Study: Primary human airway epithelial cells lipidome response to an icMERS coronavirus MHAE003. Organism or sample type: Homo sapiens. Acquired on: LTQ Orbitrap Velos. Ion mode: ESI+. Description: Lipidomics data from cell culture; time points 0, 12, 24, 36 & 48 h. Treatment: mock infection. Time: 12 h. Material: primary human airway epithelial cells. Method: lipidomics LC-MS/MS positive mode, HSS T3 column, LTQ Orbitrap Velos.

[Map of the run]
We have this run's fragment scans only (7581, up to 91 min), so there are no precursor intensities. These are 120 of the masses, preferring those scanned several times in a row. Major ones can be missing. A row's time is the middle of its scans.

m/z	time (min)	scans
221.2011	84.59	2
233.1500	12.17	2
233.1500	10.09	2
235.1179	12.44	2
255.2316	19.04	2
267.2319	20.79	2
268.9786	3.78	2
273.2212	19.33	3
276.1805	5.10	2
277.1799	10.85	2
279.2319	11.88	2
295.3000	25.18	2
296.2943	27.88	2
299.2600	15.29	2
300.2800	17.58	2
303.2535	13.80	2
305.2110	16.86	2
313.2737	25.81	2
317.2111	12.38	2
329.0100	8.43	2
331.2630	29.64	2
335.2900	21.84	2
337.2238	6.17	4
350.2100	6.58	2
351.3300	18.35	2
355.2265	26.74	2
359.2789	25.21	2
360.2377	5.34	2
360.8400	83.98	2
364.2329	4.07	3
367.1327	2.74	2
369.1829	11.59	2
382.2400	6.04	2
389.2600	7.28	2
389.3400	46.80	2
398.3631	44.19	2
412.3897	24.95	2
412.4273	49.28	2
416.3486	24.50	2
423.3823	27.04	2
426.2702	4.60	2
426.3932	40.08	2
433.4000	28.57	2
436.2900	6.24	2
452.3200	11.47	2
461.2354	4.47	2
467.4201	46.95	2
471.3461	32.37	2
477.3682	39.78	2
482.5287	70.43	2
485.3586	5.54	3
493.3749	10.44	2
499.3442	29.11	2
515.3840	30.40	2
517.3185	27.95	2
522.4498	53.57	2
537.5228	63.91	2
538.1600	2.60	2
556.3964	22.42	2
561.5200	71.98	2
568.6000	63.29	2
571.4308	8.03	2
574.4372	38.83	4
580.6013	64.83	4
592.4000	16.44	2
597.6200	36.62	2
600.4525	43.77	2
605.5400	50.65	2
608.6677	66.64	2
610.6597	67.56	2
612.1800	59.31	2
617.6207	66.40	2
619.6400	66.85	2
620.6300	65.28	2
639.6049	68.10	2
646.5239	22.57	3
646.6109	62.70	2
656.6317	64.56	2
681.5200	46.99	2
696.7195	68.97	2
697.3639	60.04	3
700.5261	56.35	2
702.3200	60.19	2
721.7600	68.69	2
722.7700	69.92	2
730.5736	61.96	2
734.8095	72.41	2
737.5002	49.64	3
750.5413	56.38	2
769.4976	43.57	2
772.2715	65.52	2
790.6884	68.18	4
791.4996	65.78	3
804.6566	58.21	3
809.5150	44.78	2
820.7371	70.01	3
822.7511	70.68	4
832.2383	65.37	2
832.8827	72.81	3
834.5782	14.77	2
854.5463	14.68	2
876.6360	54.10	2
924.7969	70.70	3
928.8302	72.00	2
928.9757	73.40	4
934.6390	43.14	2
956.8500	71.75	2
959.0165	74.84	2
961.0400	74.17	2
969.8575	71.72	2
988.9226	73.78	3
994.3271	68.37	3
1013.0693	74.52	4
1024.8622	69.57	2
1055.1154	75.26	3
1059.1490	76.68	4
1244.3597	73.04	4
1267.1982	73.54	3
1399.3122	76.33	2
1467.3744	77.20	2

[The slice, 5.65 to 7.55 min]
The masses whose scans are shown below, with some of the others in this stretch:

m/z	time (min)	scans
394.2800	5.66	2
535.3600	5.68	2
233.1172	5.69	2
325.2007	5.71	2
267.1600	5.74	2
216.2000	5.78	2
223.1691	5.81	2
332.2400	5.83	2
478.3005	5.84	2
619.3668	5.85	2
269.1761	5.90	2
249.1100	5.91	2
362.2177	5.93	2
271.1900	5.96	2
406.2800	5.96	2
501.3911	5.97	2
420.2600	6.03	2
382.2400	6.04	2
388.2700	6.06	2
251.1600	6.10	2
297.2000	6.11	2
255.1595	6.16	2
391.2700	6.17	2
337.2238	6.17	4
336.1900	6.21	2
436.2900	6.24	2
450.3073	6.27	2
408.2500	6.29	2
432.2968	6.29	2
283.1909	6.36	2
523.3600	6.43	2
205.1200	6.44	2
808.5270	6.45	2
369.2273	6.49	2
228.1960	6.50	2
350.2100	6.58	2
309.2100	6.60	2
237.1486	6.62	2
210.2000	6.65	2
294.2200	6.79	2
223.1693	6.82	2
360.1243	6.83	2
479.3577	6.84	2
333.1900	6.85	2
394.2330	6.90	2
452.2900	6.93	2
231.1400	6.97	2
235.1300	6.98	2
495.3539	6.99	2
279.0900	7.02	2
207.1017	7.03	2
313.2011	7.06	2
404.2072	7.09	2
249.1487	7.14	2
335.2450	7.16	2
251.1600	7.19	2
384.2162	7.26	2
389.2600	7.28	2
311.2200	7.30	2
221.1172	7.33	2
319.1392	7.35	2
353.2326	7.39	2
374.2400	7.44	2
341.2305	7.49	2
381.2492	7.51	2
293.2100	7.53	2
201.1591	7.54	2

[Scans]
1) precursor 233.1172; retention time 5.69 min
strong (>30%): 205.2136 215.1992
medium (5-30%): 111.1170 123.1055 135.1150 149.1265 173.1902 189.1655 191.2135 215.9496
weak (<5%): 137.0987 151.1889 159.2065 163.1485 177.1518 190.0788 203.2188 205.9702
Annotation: Ion formula C14H17O3+; adduct and structure open. A better scan would help confirm this. Some main peaks are unassigned, so the spectrum may be mixed.

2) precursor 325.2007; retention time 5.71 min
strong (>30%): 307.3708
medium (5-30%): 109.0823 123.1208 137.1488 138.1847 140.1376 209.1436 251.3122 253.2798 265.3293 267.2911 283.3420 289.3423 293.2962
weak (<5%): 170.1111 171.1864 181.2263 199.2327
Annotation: Ion formula C18H29O5+; adduct and structure open. A better scan would help confirm this. Some main peaks are unassigned, so the spectrum may be mixed.

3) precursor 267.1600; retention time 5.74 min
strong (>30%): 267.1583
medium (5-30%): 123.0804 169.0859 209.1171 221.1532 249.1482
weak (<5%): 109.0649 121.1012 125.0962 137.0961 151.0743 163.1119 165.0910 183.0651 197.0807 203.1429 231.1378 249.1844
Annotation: Ion C15H23O4+, likely [M+H]+ of C15H22O4; structure open. Estimated probability 0.87.
Peak formulas, by exact mass:
  m/z 267.1583 C15H23O4+ precursor
  m/z 249.1482 C15H21O3+ loss of H2O
  m/z 231.1378 C15H19O2+ loss of 2 H2O
  m/z 221.1532 C14H21O2+ loss of CH2O2
  m/z 209.1171 C12H17O3+ loss of C3H6O
  m/z 203.1429 C14H19O+ loss of CH2O2 + H2O
  m/z 197.0807 C10H13O4+ loss of C5H10
  m/z 183.0651 C9H11O4+ loss of C6H12
  m/z 169.0859 C9H13O3+ loss of C6H10O
  m/z 165.0910 C10H13O2+
  m/z 163.1119 C11H15O+
  m/z 151.0743 C9H11O2+
  m/z 137.0961 C9H13O+
  m/z 125.0962 C8H13O+
  m/z 123.0804 C8H11O+
  m/z 121.1012 C9H13+
  m/z 109.0649 C7H9O+

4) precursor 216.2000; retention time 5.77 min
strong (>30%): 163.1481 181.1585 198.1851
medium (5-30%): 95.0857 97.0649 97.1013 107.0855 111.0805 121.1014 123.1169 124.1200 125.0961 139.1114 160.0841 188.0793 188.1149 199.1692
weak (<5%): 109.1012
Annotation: No confident match or formula.

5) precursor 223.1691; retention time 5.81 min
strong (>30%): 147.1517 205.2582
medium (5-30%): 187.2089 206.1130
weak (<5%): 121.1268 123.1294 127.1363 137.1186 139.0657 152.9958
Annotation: Best ion formula, uncertain: C14H23O2+. A better scan would help confirm this. Some main peaks are unassigned, so the spectrum may be mixed.

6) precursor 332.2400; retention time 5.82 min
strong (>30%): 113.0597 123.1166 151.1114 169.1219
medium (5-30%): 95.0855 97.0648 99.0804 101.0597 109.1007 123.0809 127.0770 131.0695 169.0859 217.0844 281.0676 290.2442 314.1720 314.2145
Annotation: Low-mass fragments fit 123.1166 C9H15+, 123.0809 C8H11O+, 109.1007 C8H13+, 95.0855 C7H11+.

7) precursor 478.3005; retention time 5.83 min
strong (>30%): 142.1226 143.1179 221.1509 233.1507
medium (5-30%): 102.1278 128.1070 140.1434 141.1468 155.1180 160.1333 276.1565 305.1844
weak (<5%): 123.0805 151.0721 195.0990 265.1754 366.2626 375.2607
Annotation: Low-mass fragments fit 140.1434 C9H18N+, 102.1278 C6H16N+.

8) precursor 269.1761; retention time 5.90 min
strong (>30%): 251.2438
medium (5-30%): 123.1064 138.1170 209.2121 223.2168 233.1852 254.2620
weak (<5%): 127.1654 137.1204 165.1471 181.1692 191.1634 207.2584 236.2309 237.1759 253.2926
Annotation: Ion formula C15H25O4+; adduct and structure open. A better scan would help confirm this. Some main peaks are unassigned, so the spectrum may be mixed.

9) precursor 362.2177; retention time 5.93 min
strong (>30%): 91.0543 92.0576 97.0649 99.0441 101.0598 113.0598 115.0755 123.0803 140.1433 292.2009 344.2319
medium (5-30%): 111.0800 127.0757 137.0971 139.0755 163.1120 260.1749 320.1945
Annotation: Best ion formula, uncertain: C17H32NO7+. A better scan would help confirm this. Estimated probability 0.71.
Peak formulas, by exact mass:
  m/z 163.1120 C11H15O+
  m/z 139.0755 C8H11O2+
  m/z 137.0971 C9H13O+
  m/z 127.0757 C7H11O2+
  m/z 123.0803 C8H11O+
  m/z 115.0755 C6H11O2+
  m/z 113.0598 C6H9O2+
  m/z 111.0800 C7H11O+
  m/z 101.0598 C5H9O2+
  m/z 99.0441 C5H7O2+
  m/z 97.0649 C6H9O+
  m/z 91.0543 C7H7+

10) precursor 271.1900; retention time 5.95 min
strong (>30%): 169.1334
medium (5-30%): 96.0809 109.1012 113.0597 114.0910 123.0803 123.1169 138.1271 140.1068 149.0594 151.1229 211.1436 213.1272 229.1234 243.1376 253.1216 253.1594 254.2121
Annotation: Best ion formula, uncertain: C15H27O4+. A better scan would help confirm this.

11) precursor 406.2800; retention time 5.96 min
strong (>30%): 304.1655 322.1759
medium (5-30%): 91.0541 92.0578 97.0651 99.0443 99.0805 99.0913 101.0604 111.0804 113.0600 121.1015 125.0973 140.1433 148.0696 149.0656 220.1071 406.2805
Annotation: Low-mass fragments fit 140.1433 C9H18N+, 121.1015 C9H13+, 101.0604 C5H9O2+, 99.0913 C5H11N2+, 91.0541 C7H7+.

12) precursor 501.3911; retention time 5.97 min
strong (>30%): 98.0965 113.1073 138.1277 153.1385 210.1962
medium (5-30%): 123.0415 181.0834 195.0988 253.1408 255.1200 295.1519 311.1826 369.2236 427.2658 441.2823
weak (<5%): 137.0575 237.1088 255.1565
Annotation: Low-mass fragments fit 153.1385 C9H17N2+, 138.1277 C9H16N+, 113.1073 C6H13N2+, 98.0965 C6H12N+.

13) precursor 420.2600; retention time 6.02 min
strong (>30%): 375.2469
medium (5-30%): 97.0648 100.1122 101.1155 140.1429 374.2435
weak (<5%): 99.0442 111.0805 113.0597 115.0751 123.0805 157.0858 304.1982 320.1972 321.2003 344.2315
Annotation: Low-mass fragments fit 140.1429 C9H18N+, 100.1122 C6H14N+.

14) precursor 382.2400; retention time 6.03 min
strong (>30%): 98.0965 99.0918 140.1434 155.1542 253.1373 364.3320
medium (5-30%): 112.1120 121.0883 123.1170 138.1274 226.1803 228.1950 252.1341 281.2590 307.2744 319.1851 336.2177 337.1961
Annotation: Low-mass fragments fit 155.1542 C9H19N2+, 140.1434 C9H18N+, 138.1274 C9H16N+, 123.1170 C9H15+, 112.1120 C7H14N+, 99.0918 C5H11N2+, 98.0965 C6H12N+.

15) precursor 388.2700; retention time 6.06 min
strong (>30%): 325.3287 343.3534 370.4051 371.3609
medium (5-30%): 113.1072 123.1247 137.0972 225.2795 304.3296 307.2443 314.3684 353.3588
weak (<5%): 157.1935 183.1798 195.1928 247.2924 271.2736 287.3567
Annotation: Low-mass fragments fit 137.0972 C9H13O+, 113.1072 C6H13N2+.

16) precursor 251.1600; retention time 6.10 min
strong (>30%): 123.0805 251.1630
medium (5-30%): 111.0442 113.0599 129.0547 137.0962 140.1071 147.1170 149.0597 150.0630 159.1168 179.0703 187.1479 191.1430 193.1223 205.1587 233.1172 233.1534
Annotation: Not annotated.

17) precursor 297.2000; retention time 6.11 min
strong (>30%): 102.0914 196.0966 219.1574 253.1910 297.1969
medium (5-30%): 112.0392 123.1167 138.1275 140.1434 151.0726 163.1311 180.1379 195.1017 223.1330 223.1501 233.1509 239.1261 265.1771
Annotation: Low-mass fragments fit 140.1434 C9H18N+, 138.1275 C9H16N+, 123.1167 C9H15+.

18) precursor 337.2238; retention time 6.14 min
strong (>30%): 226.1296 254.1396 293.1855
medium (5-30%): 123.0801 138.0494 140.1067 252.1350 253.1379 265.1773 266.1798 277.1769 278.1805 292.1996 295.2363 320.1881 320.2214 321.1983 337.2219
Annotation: No annotation.

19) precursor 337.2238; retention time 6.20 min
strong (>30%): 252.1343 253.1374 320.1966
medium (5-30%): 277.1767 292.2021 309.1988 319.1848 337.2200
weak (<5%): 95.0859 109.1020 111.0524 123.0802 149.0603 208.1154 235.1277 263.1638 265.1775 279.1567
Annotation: Mass differences fit NH3 to 320.1966, CH3NO to 292.2021.

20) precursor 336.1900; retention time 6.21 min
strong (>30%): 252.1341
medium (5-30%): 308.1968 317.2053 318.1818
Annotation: Formula candidates: C17H26N3O4+ 0.79. Top candidate: [M+H]+ of C17H25N3O4. Under C17H26N3O4+: peaks explained: 318.1818 C17H24N3O3+, 308.1968 C16H26N3O3+, 252.1341 C12H18N3O3+.

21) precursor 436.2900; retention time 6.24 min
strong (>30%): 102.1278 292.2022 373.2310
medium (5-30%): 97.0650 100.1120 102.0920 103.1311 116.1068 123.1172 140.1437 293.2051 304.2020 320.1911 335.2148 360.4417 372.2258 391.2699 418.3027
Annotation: Mass differences fit CH3NO to 391.2699. Low-mass fragments fit 140.1437 C9H18N+, 123.1172 C9H15+, 102.1278 C6H16N+, 102.0920 C5H12NO+, 100.1120 C6H14N+.

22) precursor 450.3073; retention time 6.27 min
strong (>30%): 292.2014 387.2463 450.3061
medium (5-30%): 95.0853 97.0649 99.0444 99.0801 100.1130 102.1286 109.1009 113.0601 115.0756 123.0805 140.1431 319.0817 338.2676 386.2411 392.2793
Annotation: Low-mass fragments fit 140.1431 C9H18N+, 113.0601 C6H9O2+, 109.1009 C8H13+, 102.1286 C6H16N+, 100.1130 C6H14N+, 95.0853 C7H11+.

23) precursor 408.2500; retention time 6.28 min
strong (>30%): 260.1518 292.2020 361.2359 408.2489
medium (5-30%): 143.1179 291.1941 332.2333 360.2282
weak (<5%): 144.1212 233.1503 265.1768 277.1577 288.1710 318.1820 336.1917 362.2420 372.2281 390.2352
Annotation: Formula candidates: C21H34N3O5+ 0.32.

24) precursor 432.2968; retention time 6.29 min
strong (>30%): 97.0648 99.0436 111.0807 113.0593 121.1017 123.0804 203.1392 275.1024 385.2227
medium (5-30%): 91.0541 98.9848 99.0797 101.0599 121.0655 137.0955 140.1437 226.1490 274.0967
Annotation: Low-mass fragments fit 140.1437 C9H18N+, 121.1017 C9H13+, 121.0655 C8H9O+, 91.0541 C7H7+.

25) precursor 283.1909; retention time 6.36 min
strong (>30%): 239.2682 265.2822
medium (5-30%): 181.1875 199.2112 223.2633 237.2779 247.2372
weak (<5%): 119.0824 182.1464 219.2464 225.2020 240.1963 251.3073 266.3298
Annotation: Best ion formula, uncertain: C16H27O4+. A better scan would help confirm this. Some main peaks are unassigned, so the spectrum may be mixed.

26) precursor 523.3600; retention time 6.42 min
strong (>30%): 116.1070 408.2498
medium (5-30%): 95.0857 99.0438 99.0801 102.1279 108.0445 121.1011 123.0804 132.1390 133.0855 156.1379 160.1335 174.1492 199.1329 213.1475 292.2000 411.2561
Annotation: Low-mass fragments fit 132.1390 C7H18NO+, 121.1011 C9H13+, 102.1279 C6H16N+, 95.0857 C7H11+. Formula candidates: C25H51N2O9+ 0.08.

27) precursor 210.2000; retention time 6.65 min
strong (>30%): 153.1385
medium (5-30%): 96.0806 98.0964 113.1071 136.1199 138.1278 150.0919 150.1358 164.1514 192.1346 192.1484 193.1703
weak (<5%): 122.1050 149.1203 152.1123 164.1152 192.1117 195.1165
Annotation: Not annotated.

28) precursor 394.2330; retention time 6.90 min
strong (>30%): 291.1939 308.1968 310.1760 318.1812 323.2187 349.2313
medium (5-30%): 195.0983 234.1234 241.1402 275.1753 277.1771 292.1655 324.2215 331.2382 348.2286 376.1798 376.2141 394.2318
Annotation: Mass differences fit CH2O2 to 348.2286.

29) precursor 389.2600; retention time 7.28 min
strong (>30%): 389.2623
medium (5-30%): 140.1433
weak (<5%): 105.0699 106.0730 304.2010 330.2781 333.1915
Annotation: Low-mass fragments fit 140.1433 C9H18N+, 105.0699 C8H9+.

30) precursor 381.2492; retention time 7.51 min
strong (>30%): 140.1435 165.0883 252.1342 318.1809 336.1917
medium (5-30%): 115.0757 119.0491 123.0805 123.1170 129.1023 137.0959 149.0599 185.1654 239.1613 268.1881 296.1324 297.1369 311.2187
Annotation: Mass differences fit C2H7N to 336.1917. Low-mass fragments fit 140.1435 C9H18N+, 123.1170 C9H15+. Formula candidates: C19H33N4O4+ 0.14.

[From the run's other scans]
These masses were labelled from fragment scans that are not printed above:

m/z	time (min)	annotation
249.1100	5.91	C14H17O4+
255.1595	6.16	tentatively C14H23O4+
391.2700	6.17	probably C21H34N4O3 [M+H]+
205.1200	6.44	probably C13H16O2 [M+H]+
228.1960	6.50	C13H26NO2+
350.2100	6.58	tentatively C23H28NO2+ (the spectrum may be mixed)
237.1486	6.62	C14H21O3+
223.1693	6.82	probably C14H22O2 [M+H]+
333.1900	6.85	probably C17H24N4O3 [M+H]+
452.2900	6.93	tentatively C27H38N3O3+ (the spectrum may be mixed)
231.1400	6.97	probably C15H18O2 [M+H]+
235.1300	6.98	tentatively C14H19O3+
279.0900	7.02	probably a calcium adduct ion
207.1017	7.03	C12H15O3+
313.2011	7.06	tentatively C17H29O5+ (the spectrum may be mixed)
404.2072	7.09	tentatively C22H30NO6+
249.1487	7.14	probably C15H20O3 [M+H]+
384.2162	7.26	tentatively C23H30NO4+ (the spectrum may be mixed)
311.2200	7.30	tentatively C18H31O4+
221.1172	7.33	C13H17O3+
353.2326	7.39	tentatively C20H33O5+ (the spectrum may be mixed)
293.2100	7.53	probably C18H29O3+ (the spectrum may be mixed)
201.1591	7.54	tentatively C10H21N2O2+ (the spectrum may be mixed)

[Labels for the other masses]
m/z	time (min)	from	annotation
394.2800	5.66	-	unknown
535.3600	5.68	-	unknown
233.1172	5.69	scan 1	probably C14H17O3+ (the spectrum may be mixed)
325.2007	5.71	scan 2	probably C18H29O5+ (the spectrum may be mixed)
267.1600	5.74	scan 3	probably C15H22O4 [M+H]+
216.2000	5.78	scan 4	unknown
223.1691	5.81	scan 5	tentatively C14H23O2+ (the spectrum may be mixed)
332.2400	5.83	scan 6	unknown
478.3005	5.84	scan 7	unknown
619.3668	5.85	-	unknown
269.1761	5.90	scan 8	probably C15H25O4+ (the spectrum may be mixed)
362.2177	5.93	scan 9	tentatively C17H32NO7+
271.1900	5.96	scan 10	tentatively C15H27O4+
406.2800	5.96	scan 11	unknown
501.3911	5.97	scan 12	unknown
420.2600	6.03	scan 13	unknown
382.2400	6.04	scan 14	unknown
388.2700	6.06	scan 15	unknown
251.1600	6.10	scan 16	unknown
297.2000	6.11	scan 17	unknown
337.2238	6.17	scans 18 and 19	unknown
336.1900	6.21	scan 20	unknown
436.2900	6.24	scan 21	unknown
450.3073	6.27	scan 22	unknown
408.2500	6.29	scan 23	unknown
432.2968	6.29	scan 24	unknown
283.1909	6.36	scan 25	tentatively C16H27O4+ (the spectrum may be mixed)
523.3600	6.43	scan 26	unknown
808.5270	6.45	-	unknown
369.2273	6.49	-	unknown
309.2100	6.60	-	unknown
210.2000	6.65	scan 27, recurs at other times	unknown (perhaps background, or a peak's tail)
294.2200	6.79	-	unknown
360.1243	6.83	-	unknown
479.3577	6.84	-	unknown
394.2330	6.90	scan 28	unknown
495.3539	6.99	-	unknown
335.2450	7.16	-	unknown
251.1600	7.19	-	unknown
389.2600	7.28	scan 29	unknown
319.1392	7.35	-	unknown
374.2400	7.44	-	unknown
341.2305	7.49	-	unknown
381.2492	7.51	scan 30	unknown